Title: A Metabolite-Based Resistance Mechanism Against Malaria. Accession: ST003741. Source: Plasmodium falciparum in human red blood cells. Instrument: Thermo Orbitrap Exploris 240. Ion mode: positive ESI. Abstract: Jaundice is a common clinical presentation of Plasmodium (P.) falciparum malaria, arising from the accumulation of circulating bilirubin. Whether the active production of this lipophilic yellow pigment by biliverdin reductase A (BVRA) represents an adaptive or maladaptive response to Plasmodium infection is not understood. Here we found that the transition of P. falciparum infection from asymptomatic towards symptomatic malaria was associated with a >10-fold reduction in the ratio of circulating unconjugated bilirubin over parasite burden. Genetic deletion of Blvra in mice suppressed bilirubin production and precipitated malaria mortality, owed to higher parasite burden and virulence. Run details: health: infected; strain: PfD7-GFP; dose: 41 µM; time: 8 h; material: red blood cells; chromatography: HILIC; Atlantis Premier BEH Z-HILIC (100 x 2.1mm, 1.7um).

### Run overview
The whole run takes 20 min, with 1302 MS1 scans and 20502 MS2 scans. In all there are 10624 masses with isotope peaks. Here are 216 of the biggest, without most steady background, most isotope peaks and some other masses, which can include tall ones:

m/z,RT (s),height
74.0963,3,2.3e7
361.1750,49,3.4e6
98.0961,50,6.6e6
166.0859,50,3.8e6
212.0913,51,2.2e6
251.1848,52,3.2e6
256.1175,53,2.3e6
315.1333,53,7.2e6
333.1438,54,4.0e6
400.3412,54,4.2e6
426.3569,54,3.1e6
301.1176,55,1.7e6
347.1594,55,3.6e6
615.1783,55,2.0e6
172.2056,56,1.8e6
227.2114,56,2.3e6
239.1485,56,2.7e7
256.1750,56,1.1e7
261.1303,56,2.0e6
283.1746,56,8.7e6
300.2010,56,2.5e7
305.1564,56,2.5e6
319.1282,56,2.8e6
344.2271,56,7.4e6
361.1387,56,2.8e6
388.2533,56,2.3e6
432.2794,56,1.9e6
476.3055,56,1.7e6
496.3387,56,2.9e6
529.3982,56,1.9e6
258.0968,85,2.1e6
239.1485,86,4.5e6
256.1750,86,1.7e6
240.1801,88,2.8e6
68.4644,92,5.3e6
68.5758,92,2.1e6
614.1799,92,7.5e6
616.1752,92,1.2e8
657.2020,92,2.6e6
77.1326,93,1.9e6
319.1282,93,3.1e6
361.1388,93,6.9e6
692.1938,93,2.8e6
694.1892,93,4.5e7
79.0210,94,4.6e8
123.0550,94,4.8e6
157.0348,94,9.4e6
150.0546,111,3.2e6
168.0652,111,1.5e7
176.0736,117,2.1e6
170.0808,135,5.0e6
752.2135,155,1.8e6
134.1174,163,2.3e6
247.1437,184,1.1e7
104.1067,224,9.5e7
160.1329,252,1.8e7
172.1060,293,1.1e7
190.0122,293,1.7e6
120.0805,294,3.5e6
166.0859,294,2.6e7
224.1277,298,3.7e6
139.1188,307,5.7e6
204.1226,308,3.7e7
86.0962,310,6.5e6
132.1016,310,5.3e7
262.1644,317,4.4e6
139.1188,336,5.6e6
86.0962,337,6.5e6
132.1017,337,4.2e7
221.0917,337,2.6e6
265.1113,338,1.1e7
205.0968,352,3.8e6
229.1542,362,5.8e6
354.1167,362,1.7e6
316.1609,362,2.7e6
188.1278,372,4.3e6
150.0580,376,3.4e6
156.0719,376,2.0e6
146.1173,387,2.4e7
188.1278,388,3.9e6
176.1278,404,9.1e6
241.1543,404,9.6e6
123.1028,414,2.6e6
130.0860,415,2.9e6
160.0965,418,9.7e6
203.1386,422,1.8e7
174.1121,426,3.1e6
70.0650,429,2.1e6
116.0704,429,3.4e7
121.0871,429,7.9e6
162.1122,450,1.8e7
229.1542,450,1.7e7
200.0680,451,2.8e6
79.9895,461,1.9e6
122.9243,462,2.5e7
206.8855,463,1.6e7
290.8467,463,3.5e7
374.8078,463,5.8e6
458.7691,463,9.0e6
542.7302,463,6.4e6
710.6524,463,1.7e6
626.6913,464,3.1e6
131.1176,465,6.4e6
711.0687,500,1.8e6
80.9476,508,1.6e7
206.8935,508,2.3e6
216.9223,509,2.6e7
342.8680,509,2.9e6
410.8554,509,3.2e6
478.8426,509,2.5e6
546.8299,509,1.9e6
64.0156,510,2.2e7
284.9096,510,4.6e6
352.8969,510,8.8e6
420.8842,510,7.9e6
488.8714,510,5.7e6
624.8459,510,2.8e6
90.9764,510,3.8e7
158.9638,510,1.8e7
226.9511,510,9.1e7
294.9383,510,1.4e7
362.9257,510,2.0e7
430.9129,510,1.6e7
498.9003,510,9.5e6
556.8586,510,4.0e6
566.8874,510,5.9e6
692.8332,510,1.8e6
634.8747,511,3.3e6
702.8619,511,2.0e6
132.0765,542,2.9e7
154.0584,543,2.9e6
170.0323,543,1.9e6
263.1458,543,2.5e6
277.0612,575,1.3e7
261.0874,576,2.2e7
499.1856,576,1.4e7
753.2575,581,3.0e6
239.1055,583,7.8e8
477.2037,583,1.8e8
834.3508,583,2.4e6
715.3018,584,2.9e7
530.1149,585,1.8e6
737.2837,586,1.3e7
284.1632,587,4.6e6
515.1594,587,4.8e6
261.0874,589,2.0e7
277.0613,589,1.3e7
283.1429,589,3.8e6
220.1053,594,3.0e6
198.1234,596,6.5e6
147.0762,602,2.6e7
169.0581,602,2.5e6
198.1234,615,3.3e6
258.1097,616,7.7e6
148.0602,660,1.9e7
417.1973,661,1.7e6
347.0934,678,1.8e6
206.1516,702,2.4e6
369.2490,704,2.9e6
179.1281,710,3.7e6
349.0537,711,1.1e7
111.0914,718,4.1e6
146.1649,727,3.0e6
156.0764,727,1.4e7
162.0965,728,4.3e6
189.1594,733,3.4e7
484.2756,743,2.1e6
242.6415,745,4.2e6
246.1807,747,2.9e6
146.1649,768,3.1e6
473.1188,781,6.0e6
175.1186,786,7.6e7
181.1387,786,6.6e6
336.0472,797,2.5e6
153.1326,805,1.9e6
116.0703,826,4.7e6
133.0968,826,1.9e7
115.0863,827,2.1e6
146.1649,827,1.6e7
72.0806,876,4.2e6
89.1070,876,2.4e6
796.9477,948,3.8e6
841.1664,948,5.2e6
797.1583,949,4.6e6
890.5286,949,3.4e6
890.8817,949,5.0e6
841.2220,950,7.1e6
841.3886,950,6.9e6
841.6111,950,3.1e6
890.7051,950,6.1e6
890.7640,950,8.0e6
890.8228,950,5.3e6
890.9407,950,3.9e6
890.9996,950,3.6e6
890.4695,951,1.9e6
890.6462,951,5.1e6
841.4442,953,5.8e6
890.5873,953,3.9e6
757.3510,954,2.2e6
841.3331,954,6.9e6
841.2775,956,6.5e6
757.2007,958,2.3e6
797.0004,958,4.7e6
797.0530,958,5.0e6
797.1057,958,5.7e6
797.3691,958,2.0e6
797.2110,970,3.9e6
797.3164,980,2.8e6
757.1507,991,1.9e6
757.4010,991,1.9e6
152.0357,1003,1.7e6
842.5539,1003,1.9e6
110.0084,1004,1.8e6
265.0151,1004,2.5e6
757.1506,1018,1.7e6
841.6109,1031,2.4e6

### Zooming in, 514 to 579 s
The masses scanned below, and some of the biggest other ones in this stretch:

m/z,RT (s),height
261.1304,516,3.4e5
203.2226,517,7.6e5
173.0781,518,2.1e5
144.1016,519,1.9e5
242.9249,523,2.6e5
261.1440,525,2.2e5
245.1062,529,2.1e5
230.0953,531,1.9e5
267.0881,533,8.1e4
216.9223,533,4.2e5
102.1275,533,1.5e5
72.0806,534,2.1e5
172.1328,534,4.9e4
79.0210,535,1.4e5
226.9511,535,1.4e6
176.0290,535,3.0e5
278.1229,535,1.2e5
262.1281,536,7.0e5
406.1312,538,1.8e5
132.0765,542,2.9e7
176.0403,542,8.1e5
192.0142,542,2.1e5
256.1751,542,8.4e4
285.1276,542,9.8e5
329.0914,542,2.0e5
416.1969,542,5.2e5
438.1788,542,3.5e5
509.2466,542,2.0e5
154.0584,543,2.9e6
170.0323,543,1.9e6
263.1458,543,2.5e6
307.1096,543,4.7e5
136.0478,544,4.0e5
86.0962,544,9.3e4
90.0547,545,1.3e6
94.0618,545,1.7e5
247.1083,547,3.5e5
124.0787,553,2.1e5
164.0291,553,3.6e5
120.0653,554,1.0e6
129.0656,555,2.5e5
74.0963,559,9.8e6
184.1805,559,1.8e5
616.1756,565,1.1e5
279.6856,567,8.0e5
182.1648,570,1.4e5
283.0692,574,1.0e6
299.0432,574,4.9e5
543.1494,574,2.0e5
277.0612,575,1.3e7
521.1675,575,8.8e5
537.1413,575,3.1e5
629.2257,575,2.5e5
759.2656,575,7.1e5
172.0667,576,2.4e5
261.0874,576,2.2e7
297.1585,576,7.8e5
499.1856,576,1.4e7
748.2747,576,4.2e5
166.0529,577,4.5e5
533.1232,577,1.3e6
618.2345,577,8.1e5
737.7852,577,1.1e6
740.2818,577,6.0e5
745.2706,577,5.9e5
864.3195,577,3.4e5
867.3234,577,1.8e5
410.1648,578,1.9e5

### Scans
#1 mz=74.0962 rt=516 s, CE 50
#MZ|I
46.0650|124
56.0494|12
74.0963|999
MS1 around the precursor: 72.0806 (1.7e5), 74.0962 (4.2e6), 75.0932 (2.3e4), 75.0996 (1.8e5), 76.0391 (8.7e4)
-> Ion formula C4H12N+; adduct and structure open. Class: Organonitrogen compounds. May be an in-source fragment.
Peak assignments: m/z 46.0650 C2H8N+ (C2H4 lost); m/z 74.0963 C4H12N+ (precursor)

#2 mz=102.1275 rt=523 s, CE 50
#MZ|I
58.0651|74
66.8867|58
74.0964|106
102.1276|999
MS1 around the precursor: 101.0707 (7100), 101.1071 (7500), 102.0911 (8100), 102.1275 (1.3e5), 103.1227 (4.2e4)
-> C6H16N+; most likely C6H15N as [M+H]+. No structure assigned. Class: Organonitrogen compounds.
Candidates for C6H15N [M+H]+, with the chance of each: Triethylamine, CCN(CC)CC, p=0.43; hexylamine, CCCCCCN, p=0.15; something else, p=0.42
Peak assignments: m/z 58.0651 C3H8N+ (C3H8 lost); m/z 74.0964 C4H12N+ (C2H4 lost); m/z 102.1276 C6H16N+ (precursor)

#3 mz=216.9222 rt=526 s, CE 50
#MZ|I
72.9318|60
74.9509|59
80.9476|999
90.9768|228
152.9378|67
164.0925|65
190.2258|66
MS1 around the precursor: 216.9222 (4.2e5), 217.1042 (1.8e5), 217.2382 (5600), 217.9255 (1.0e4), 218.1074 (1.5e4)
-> Reads as salt cluster ion (C2H2O4ClNa4+).

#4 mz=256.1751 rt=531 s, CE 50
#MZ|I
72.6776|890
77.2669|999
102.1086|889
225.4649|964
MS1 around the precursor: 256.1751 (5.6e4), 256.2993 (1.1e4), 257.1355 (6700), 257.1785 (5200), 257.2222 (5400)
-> Ion formula probably C10H26NO6+. This ion alone may not settle the call. Much of the strong signal is not assigned to this ion.

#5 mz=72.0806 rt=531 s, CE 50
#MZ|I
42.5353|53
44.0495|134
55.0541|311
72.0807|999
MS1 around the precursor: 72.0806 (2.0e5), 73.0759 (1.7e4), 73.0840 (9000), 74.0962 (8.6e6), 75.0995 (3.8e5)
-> C4H10N+; most likely C4H9N as [M+H]+. No structure assigned.
Candidates, with the chance of each: Pyrrolidine, C1CCNC1 as [M+H]+, p=0.22; 1-aminobutan-2-ol, CCC(O)CN as [M+H-H2O]+, p=0.03; something else, p=0.75
Peak assignments: m/z 44.0495 C2H6N+ (C2H4 lost); m/z 55.0541 C4H7+ (NH3 lost); m/z 72.0807 C4H10N+ (precursor)

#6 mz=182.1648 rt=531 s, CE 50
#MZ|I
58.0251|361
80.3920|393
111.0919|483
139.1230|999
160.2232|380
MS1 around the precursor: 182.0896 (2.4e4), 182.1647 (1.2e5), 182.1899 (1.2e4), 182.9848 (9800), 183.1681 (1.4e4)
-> C10H20N3+; most likely C10H19N3 as [M+H]+. No structure assigned.
Peak assignments: m/z 111.0919 C6H11N2+ (C4H9N lost); m/z 139.1230 C8H15N2+ (C2H5N lost)

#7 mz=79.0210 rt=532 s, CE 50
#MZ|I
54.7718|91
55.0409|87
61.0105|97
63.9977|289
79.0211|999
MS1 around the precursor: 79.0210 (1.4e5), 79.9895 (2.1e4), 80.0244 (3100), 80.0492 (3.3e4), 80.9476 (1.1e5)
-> [M+H]+ of C2H6OS, probably Dimethyl sulfoxide, C[S+](C)[O-]. Class: Sulfoxides.
Candidates for C2H6OS [M+H]+, with the chance of each: Dimethyl sulfoxide, C[S+](C)[O-], p=0.87; 2-Mercaptoethanol, OCCS, p=0.04; something else, p=0.09
Peak assignments: m/z 61.0105 C2H5S+ (H2O lost); m/z 79.0211 C2H7OS+ (precursor)

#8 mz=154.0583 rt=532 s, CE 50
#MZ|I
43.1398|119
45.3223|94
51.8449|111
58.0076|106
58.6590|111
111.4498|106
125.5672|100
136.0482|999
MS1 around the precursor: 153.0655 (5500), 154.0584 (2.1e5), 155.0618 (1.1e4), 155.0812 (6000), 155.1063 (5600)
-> Ion formula C4H9N3NaO2+; adduct and structure open. This scan alone may not settle the call.
Candidates for C4H9N3O2 [M+Na]+, with the chance of each: Creatine, CN(CC(=O)O)C(=N)N, p=0.14; 3-Guanidinopropionic acid, NC(N)=NCCC(=O)O, p=0.04; something else, p=0.82
Peak assignments: m/z 136.0482 C4H7N3NaO+ (H2O lost)

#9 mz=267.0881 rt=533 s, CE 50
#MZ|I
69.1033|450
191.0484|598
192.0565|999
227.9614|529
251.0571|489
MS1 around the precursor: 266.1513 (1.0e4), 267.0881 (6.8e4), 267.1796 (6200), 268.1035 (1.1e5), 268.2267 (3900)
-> Ion formula C9H16N4NaO2S+; adduct and structure open. This ion alone may not settle the call.
Peak assignments: m/z 191.0484 C7H10N3NaS+•; m/z 192.0565 C7H11N3NaS+ (C2H5NO2 lost); m/z 251.0571 C8H12N4NaO2S+ (CH4 lost)

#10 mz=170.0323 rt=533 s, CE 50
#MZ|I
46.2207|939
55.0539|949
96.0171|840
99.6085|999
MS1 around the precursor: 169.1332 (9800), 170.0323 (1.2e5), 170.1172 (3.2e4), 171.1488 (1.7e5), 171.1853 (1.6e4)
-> Comes out with scan 8, and together they fit one molecule, C4H9N3O2, as [M+Na]+ there and [M+K]+ here. That would make the ion C4H9KN3O2+.

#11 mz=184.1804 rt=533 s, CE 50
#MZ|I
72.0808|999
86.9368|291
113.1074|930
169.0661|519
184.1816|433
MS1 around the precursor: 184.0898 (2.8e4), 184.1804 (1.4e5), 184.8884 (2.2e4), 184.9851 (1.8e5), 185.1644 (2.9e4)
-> C10H22N3+; most likely C10H21N3 as [M+H]+. No structure assigned.
Peak assignments: m/z 72.0808 C4H10N+ (C6H12N2 lost); m/z 113.1074 C6H13N2+ (C4H9N lost); m/z 184.1816 C10H22N3+ (precursor)

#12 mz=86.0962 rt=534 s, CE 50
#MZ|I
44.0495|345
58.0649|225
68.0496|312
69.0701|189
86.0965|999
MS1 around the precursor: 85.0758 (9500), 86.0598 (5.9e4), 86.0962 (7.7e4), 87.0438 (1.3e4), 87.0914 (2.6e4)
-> C5H12N+; most likely C5H11N as [M+H]+. No structure assigned.
Candidates for C5H11N [M+H]+, with the chance of each: Piperidine, C1CCNCC1, p=0.21; 2-ethyl-3-methylaziridine, CCC1NC1C, p=0.13; N-butylmethanimine, C=NCCCC, p=0.03; something else, p=0.63
Peak assignments: m/z 44.0495 C2H6N+ (C3H6 lost); m/z 58.0649 C3H8N+ (C2H4 lost); m/z 69.0701 C5H9+ (NH3 lost); m/z 86.0965 C5H12N+ (precursor)

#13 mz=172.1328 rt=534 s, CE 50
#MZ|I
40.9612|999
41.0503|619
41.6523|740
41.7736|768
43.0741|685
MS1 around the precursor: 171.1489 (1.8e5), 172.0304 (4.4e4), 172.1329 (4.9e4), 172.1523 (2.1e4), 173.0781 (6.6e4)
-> Ion formula C9H18NO2+; adduct and structure open. This scan alone may not settle the call. Much of the strong signal is not assigned to this ion. The spectrum may be mixed.

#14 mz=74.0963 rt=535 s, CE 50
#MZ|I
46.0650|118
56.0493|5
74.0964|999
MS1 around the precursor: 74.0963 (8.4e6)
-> Ion formula C4H12N+; adduct and structure open. Class: Organonitrogen compounds. May be an in-source fragment.
Peak assignments: m/z 46.0650 C2H8N+ (C2H4 lost); m/z 74.0964 C4H12N+ (precursor)

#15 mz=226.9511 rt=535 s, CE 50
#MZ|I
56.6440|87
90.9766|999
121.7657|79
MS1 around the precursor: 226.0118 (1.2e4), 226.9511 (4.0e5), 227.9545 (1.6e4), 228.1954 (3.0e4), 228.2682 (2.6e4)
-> Reads as salt cluster ion. This scan alone may not settle the call.

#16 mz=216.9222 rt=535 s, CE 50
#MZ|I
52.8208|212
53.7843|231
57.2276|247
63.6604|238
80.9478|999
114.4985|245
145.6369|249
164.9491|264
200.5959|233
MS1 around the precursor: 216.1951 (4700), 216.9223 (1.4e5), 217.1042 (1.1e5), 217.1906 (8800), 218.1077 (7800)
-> Reads as salt cluster ion (C2H2O4ClNa4+). This scan alone may not settle the call.

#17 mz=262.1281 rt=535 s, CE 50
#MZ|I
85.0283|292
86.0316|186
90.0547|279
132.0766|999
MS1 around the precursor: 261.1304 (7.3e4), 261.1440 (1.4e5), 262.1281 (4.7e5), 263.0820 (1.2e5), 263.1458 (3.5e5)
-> Ion formula C11H20NO6+; adduct and structure open. This scan alone may not settle the call.

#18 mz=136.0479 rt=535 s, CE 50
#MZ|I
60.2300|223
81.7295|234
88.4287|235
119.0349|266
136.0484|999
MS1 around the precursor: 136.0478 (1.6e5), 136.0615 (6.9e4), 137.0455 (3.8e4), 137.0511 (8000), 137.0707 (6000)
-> Elutes with scan 8, whose fragments include this mass, so it may be a piece broken off in the ion source. Going by this scan only: Ion formula C4H7N3NaO+; adduct and structure open. This ion alone may not settle the call.

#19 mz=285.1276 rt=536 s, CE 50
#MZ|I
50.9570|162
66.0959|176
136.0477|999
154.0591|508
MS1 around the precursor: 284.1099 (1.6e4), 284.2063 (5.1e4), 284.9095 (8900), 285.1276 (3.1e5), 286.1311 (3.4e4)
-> Elutes with scan 8, and together they fit one molecule, C4H9N3O2, as [M+Na]+ there and [2M+Na]+ here. [2M+Na]+ of C4H9N3O2; best candidate, uncertain: Creatine, CN(CC(=O)O)C(=N)N. Class: Carboxylic acids and derivatives. This ion alone may not settle the call.
Peak assignments: m/z 136.0477 C4H7N3NaO+ (C4H11N3O3 lost); m/z 154.0591 C4H9N3NaO2+ (C4H9N3O2 lost)

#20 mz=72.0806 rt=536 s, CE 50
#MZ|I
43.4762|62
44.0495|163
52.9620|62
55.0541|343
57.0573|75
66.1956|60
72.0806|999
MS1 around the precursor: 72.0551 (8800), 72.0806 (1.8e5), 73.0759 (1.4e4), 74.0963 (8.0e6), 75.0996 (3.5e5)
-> C4H10N+; most likely C4H9N as [M+H]+. No structure assigned.
Candidates, with the chance of each: Pyrrolidine, C1CCNC1 as [M+H]+, p=0.21; 1-amino-2-methylpropan-2-ol, CC(C)(O)CN as [M+H-H2O]+, p=0.05; something else, p=0.74
Peak assignments: m/z 44.0495 C2H6N+ (C2H4 lost); m/z 55.0541 C4H7+ (NH3 lost); m/z 72.0806 C4H10N+ (precursor)

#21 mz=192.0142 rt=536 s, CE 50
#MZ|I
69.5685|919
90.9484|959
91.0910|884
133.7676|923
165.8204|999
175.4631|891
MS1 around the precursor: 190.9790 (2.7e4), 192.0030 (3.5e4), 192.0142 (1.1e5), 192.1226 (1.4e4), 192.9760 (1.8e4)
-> Ion formula probably C4H8KN3NaO2+. This ion alone may not settle the call. Much of the strong signal is not assigned to this ion.

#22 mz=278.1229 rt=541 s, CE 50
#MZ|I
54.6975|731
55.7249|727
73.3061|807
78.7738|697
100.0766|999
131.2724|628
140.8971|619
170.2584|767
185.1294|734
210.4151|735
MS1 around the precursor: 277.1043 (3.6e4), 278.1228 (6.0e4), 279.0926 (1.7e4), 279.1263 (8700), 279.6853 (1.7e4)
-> Ion formula C11H20NO7+; adduct and structure open. This scan alone may not settle the call. Much of the strong signal is not assigned to this ion.

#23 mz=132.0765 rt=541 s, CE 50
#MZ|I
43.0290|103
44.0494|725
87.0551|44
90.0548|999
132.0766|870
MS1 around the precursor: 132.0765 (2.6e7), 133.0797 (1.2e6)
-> Appears at about the same time as scan 19, and together they fit one molecule, C4H9N3O2, as [2M+Na]+ there and [M+H]+ here. [M+H]+, C4H9N3O2, CN(CC(=O)O)C(=N)N, Creatine [level 2] A positional isomer or stereoisomer could give the same spectrum.
Peak assignments: m/z 44.0494 C2H6N+ (C2H4N2O2 lost); m/z 87.0551 C3H7N2O+ (CH3NO lost); m/z 90.0548 C3H8NO2+ (CH2N2 lost); m/z 132.0766 C4H10N3O2+ (precursor)

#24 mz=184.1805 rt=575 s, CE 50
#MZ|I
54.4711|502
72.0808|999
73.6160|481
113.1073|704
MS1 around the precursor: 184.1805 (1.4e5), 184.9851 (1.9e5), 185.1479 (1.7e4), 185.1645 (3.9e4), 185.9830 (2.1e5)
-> Ion formula C10H22N3+; adduct and structure open.
Peak assignments: m/z 72.0808 C4H10N+ (C6H12N2 lost); m/z 113.1073 C6H13N2+ (C4H9N lost)

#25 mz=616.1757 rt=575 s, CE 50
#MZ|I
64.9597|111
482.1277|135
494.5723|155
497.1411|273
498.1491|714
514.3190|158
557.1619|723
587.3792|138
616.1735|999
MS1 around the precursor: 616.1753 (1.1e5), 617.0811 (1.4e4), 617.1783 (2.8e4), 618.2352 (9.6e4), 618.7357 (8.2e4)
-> Ranked ion formulas (unconfirmed): C28H30N3O13+ 0.25.

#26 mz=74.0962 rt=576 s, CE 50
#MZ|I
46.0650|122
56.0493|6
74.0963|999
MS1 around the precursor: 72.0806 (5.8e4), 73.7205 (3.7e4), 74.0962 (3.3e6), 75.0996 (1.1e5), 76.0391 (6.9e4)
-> Ion formula C4H12N+; adduct and structure open. Class: Organonitrogen compounds. May be an in-source fragment.
Peak assignments: m/z 46.0650 C2H8N+ (C2H4 lost); m/z 74.0963 C4H12N+ (precursor)

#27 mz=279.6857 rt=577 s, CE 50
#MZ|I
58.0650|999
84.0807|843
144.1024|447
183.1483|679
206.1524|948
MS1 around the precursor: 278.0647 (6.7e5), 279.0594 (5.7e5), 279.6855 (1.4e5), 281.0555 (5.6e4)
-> Reads as multiply charged ion. This ion alone may not settle the call.

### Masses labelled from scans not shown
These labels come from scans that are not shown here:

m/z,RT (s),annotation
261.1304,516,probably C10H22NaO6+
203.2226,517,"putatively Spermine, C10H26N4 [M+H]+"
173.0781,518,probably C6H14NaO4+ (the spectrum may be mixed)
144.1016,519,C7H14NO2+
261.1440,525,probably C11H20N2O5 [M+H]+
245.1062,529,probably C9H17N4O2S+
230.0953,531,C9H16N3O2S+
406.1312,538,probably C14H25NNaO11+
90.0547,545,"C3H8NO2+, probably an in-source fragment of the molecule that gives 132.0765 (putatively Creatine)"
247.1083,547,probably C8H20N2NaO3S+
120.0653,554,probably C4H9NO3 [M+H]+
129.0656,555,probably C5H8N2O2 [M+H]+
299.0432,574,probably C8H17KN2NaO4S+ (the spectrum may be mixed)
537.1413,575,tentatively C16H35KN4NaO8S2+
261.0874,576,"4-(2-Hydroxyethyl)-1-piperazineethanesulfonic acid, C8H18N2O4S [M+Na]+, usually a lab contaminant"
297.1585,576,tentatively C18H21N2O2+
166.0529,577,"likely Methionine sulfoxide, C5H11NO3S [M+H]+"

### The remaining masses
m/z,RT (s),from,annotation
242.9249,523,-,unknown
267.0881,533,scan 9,probably C9H16N4NaO2S+
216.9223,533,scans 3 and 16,probably a salt cluster ion
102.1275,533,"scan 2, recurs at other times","probably C6H15N [M+H]+ (perhaps background, or a peak's tail)"
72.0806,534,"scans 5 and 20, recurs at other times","probably C4H9N [M+H]+ (perhaps background, or a peak's tail)"
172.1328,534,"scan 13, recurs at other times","probably C9H18NO2+ (the spectrum may be mixed) (perhaps background, or a peak's tail)"
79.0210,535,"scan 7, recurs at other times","likely Dimethyl sulfoxide, C2H6OS [M+H]+, usually a lab contaminant (perhaps background, or a peak's tail)"
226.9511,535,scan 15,probably a salt cluster ion
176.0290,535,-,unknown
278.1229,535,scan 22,probably C11H20NO7+ (the spectrum may be mixed)
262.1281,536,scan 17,probably C11H20NO6+
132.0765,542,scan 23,"putatively Creatine, C4H9N3O2 [M+H]+"
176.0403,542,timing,probably [M+2Na-H]+ of the molecule that gives 132.0765 (putatively Creatine)
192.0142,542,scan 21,tentatively C4H8KN3NaO2+ (the spectrum may be mixed)
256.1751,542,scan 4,tentatively C10H26NO6+ (the spectrum may be mixed)
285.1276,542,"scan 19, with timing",probably [2M+Na]+ of the molecule that gives 132.0765 (putatively Creatine)
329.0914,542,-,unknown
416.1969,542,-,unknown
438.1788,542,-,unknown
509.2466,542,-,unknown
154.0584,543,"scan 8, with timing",probably [M+Na]+ of the molecule that gives 132.0765 (putatively Creatine)
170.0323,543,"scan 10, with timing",probably [M+K]+ of the molecule that gives 132.0765 (putatively Creatine)
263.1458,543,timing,probably [2M+H]+ of the molecule that gives 132.0765 (putatively Creatine)
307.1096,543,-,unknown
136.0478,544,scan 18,probably C4H7N3NaO+
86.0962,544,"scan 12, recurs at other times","probably C5H11N [M+H]+ (perhaps background, or a peak's tail)"
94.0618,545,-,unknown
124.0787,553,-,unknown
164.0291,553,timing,probably [M+2Na-H]+ of the molecule that gives 120.0653 (C4H9NO3)
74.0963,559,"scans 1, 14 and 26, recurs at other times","C4H12N+ (perhaps background, or a peak's tail)"
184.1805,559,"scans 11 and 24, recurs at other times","probably C10H21N3 [M+H]+ (perhaps background, or a peak's tail)"
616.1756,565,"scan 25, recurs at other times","unknown (perhaps background, or a peak's tail)"
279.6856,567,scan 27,probably a multiply charged ion
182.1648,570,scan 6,probably C10H19N3 [M+H]+
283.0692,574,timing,"probably [M+2Na-H]+ of the molecule that gives 261.0874 (C8H18N2O4S), usually a lab contaminant"
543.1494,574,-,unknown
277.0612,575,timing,"probably [M+K]+ of the molecule that gives 261.0874 (C8H18N2O4S), usually a lab contaminant"
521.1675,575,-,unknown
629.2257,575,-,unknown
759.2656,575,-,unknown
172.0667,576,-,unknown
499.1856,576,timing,"probably [2M+Na]+ of the molecule that gives 261.0874 (C8H18N2O4S), usually a lab contaminant"
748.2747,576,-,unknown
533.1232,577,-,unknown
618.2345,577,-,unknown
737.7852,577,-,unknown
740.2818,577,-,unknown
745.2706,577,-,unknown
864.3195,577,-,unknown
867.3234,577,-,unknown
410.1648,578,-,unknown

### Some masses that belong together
- At 542 s, 7 masses probably come from one molecule, putatively Creatine (C4H9N3O2): 132.0765 [M+H]+, 154.0584 [M+Na]+, 170.0323 [M+K]+, 176.0403 [M+2Na-H]+, 263.1458 [2M+H]+, 285.1276 [2M+Na]+ and 90.0547 fragment.
- At 554 s, 2 masses probably come from one molecule, C4H9NO3: 120.0653 [M+H]+ and 164.0291 [M+2Na-H]+.
- At 576 s, 4 masses probably come from one molecule, 4-(2-Hydroxyethyl)-1-piperazineethanesulfonic acid (C8H18N2O4S), usually a lab contaminant: 261.0874 [M+Na]+, 277.0612 [M+K]+, 283.0692 [M+2Na-H]+ and 499.1856 [2M+Na]+.